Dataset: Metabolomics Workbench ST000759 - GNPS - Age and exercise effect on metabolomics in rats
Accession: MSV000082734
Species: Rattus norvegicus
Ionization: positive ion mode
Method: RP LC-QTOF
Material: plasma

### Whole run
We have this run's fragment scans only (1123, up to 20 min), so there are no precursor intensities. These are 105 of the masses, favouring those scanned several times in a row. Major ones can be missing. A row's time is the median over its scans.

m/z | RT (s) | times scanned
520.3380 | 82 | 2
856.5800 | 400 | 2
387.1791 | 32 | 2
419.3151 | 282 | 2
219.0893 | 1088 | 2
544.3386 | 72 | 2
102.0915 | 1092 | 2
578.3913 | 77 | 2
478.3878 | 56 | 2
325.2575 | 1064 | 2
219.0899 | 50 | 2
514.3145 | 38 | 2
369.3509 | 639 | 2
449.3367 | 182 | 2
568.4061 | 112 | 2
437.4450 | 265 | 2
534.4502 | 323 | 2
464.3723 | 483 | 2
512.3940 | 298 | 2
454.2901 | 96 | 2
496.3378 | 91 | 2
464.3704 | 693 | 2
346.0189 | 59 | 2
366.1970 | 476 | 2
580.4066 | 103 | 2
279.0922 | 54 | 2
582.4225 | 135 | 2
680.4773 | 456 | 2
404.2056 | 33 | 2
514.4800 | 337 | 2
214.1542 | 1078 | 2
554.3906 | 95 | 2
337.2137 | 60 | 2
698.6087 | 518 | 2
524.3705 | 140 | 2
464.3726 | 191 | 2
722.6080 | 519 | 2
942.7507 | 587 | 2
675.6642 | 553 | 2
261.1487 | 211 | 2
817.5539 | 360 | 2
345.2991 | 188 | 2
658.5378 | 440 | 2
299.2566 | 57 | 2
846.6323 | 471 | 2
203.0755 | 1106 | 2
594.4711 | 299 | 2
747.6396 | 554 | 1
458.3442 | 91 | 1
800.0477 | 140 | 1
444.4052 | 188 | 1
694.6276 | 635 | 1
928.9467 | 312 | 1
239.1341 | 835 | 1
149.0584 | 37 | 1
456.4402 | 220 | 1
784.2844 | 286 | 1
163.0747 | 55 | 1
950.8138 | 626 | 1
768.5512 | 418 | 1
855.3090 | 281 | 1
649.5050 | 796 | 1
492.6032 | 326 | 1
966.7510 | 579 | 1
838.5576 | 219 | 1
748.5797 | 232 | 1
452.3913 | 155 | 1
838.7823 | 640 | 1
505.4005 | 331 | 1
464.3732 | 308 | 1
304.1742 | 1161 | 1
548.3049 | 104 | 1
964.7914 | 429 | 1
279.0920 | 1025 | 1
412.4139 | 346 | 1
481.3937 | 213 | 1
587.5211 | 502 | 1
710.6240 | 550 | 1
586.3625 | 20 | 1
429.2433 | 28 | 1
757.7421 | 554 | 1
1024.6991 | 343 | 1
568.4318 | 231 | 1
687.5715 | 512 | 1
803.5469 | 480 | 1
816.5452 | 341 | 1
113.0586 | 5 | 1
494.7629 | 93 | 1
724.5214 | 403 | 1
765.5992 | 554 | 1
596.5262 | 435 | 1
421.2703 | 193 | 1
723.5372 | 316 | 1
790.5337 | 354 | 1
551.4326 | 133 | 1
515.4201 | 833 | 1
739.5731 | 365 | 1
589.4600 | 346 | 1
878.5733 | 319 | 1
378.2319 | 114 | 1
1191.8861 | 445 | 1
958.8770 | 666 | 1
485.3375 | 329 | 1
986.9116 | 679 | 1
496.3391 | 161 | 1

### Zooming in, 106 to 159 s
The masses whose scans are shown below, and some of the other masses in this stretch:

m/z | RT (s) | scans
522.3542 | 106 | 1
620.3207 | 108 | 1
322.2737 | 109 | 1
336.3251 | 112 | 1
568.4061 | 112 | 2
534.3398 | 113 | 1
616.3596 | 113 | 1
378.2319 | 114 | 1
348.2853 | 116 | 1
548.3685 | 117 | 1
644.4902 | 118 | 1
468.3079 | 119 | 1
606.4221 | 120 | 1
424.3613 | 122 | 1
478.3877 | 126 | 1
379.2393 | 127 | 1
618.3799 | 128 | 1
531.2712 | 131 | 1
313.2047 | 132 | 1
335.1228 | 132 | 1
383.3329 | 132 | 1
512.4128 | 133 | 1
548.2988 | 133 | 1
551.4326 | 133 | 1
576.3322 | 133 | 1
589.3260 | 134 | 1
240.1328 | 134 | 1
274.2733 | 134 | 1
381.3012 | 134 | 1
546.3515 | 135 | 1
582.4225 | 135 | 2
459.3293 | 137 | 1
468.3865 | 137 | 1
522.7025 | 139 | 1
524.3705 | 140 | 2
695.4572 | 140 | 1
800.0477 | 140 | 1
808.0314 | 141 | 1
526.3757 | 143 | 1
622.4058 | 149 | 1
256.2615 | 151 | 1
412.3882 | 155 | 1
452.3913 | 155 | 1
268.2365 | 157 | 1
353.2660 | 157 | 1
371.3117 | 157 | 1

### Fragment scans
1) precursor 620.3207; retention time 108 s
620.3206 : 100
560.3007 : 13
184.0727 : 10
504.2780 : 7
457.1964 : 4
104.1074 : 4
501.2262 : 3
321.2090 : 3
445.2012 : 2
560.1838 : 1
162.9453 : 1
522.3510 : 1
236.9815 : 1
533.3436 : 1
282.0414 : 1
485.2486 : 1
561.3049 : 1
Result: Mass differences fit C2H4O2 to 560.3007. Low-mass fragments fit 104.1074 C5H14NO+.

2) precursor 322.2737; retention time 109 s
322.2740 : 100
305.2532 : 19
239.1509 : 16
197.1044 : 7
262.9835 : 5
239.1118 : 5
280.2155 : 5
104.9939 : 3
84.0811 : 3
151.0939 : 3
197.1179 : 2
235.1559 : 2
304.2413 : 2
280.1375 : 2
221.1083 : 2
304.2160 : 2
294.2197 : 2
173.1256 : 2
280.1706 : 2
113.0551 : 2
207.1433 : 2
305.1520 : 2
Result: Ion formula probably C20H36NO2+.

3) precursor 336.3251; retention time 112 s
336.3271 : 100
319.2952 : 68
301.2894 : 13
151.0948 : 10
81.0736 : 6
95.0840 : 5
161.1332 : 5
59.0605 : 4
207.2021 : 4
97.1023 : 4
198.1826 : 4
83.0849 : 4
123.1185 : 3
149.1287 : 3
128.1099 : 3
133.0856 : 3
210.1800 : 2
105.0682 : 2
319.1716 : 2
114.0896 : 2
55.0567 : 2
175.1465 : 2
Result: Ion formula probably C22H42NO+.

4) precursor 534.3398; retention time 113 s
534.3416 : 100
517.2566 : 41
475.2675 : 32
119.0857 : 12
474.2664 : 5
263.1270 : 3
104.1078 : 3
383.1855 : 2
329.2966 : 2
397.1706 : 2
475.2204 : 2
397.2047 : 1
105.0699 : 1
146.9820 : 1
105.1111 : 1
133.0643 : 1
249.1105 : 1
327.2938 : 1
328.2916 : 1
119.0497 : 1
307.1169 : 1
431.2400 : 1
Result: Mass differences fit C3H9N to 475.2675. Low-mass fragments fit 119.0857 C9H11+, 104.1078 C5H14NO+.

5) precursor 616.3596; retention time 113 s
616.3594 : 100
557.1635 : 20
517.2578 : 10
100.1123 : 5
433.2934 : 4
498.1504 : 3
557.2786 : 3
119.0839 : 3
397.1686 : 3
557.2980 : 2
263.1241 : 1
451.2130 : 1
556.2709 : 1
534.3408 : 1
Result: Ion formula probably C29H56NNaO9P+. This ion alone may not settle the call.

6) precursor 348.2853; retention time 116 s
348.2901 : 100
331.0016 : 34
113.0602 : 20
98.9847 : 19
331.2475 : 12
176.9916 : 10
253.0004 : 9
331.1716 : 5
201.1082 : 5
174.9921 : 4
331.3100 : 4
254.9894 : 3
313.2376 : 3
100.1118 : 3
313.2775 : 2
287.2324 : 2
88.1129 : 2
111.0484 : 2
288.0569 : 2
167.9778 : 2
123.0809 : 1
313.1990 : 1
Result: Low-mass fragments fit 113.0602 C6H9O2+, 100.1118 C6H14N+, 88.1129 C5H14N+.

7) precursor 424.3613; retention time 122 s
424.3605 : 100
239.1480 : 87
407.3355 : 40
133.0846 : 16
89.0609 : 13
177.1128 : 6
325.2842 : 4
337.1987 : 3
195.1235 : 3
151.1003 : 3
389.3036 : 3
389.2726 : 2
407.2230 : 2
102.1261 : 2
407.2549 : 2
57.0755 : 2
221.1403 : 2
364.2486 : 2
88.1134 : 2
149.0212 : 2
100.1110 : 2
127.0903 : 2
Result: Ion formula probably C22H50NO6+. This spectrum alone may not be enough to confirm it.
Peak assignments:
- 239.1480 C10H23O6+
- 407.3355 C22H47O6+ (NH3 lost)
- 424.3605 C22H50NO6+ (precursor)
Chance of each structure for C22H46O6 [M+NH4]+:
- Laureth-5, CCCCCCCCCCCCOCCOCCOCCOCCOCCO: 0.13
- CCCCCCCCCCC(C)OCCOCCOCCOCCOCCO: 0.11
- CCCCCCCCCC(CC)OCCOCCOCCOCCOCCO: 0.05
- other: 0.71

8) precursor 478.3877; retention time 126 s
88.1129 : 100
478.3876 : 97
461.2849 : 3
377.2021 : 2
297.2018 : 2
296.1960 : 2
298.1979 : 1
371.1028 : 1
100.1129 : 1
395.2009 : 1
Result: Ion formula probably C29H52NO4+. Likely class: Steroids and steroid derivatives.
Peak assignments:
- 88.1129 C5H14N+
- 478.3876 C29H52NO4+ (precursor)

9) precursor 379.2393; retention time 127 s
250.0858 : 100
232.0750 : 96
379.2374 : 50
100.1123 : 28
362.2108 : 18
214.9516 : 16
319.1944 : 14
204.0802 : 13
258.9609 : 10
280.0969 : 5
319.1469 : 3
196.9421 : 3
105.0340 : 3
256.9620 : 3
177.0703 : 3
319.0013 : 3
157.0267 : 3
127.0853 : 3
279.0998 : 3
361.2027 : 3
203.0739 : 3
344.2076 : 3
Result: Likely Octocrylene, CCCCC(CC)COC(=O)C(C#N)=C(c1ccccc1)c1ccccc1 (C24H27NO2, [M+NH4]+). Likely class: Benzene and substituted derivatives.
Peak assignments:
- 100.1123 C6H14N+
- 204.0802 C15H10N+ from *C(C#N)=C(c1ccccc1)c1ccccc1
- 250.0858 C16H12NO2+ from *OC(=O)C(C#N)=C(c1ccccc1)c1ccccc1
- 319.1944 C22H25NO+•
- 362.2108 C24H28NO2+ (NH3 lost)
- 379.2374 C24H31N2O2+ (precursor)
Chance of each structure for C24H27NO2 [M+NH4]+:
- Octocrylene, CCCCC(CC)COC(=O)C(C#N)=C(c1ccccc1)c1ccccc1: 0.89
- other: 0.11

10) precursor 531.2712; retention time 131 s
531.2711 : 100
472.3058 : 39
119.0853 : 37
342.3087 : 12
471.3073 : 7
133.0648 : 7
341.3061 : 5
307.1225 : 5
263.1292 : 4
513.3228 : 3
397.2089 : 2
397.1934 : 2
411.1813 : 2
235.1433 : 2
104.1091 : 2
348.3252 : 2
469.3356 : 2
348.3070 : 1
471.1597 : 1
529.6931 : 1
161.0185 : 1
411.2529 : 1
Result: Ion formula probably C33H39O6+. This ion alone may not settle the call.

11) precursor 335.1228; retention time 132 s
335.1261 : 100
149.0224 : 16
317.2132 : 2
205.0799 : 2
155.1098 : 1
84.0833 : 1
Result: Likely Benzyl butyl phthalate, CCCCOC(=O)c1ccccc1C(=O)OCc1ccccc1 or a close isomer (C19H20O4, [M+Na]+). This ion alone may not settle the call.
Peak assignments:
- 149.0224 C8H5O3+
- 335.1261 C19H20NaO4+ (precursor)

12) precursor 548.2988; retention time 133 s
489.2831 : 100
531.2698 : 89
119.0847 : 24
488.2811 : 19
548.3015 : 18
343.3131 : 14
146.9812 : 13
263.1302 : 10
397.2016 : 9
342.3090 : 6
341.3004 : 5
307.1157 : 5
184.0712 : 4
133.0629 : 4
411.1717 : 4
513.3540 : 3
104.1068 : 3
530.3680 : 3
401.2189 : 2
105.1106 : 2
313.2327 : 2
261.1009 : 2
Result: Ion formula probably C33H42NO6+. A better scan would help confirm this.

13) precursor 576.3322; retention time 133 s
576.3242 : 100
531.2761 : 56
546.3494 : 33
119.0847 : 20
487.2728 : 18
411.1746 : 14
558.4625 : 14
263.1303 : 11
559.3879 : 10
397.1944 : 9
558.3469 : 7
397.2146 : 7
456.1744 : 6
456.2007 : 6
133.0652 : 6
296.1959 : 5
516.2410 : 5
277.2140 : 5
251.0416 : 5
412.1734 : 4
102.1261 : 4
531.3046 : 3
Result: Mass differences fit C2H7N to 531.2761. Low-mass fragments fit 119.0847 C9H11+.

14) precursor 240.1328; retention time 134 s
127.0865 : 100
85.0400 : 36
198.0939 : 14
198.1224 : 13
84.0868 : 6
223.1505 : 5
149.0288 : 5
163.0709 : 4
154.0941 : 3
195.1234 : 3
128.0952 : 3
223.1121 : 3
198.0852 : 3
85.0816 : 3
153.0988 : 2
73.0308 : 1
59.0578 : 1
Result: Ranked ion formulas (unconfirmed): C11H18N3O3+ 0.21. Mass differences fit C2H2O to 198.1224. Low-mass fragments fit 85.0400 C3H5N2O+.

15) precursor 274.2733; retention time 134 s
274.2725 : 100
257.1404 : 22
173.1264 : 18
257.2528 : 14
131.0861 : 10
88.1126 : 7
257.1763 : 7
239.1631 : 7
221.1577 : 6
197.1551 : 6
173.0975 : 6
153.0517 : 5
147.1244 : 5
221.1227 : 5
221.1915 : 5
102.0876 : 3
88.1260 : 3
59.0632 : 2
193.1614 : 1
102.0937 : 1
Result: Ion formula probably C16H36NO2+.

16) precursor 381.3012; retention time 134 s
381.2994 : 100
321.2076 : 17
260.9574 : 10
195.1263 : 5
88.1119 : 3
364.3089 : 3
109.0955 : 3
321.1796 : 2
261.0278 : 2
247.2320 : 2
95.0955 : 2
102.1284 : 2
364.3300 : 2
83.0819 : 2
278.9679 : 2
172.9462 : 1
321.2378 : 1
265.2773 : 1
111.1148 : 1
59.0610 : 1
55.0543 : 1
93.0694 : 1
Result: Low-mass fragments fit 102.1284 C6H16N+, 93.0694 C7H9+, 88.1119 C5H14N+, 59.0610 C2H7N2+, 55.0543 C4H7+.

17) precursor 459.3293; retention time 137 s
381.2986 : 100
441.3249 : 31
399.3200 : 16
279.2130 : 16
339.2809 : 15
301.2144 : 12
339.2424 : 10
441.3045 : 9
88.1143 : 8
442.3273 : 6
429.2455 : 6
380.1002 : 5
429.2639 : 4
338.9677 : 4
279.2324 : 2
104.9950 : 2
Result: Composition C25H47O7+; not identified further. This ion alone may not settle the call.

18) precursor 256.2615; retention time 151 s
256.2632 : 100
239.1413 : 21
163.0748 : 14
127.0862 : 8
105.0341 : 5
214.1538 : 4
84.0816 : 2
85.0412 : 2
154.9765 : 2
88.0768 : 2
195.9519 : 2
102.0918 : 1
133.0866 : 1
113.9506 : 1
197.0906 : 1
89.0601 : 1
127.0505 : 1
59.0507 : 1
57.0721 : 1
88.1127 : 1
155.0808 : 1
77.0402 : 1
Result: Ion formula probably C16H34NO+.

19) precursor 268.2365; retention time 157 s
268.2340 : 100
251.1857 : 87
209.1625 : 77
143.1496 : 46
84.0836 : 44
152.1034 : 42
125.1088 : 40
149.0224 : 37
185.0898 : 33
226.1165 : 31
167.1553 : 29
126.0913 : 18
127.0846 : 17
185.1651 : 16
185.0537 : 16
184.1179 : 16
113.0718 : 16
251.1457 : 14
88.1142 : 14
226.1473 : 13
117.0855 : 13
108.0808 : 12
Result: Low-mass fragments fit 108.0808 C7H10N+.

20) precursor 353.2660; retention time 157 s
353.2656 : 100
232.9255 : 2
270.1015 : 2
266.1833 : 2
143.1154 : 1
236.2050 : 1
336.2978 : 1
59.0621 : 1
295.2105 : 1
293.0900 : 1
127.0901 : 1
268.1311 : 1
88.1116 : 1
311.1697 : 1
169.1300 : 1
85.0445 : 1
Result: Ion formula probably C19H38NaO4+. This ion alone may not settle the call.

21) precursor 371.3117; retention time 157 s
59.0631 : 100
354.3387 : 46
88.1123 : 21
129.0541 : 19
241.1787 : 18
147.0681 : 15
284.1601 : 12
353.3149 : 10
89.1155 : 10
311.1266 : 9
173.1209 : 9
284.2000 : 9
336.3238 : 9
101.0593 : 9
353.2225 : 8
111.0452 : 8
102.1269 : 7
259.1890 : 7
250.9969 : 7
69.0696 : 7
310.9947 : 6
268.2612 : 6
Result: Low-mass fragments fit 102.1269 C6H16N+, 88.1123 C5H14N+, 69.0696 C5H9+.

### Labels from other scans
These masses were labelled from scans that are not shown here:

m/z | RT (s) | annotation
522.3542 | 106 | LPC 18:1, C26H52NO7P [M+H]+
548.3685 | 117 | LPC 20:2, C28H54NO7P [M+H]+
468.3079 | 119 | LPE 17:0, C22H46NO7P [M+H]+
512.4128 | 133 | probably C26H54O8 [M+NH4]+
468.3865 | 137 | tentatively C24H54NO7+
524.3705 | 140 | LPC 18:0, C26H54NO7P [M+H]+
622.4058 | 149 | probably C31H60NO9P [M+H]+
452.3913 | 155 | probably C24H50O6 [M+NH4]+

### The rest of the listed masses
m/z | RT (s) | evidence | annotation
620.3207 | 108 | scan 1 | not assigned
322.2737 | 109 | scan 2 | tentatively C20H36NO2+
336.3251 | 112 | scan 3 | tentatively C22H42NO+
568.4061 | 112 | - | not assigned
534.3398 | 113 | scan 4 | not assigned
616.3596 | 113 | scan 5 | tentatively C29H56NNaO9P+
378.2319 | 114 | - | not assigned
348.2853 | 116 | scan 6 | not assigned
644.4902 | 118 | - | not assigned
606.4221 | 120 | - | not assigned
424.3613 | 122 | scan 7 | tentatively C22H50NO6+
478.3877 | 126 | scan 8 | tentatively C29H52NO4+
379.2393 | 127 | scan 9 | likely Octocrylene, C24H27NO2 [M+NH4]+, usually a lab contaminant
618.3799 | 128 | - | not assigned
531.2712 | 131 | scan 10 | tentatively C33H39O6+
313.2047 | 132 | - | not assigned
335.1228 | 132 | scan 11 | likely Benzyl butyl phthalate or an isomer, C19H20O4 [M+Na]+, usually a lab contaminant
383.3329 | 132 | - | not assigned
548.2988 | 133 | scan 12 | tentatively C33H42NO6+
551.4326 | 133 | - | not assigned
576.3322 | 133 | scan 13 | not assigned
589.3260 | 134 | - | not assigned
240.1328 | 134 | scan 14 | not assigned
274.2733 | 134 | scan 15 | tentatively C16H36NO2+
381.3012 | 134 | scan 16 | not assigned
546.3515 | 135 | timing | probably [M+Na]+ of the molecule that gives 524.3705 (LPC 18:0)
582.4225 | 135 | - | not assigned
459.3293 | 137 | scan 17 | probably C25H47O7+
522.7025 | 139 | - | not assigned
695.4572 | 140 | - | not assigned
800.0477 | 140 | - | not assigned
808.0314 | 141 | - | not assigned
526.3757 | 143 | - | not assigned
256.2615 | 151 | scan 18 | tentatively C16H34NO+
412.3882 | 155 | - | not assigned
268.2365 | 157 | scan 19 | not assigned
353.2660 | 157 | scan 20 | tentatively C19H38NaO4+
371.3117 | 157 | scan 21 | not assigned

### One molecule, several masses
- At 140 s, 2 masses probably come from one molecule, LPC 18:0 (C26H54NO7P): 524.3705 [M+H]+ and 546.3515 [M+Na]+.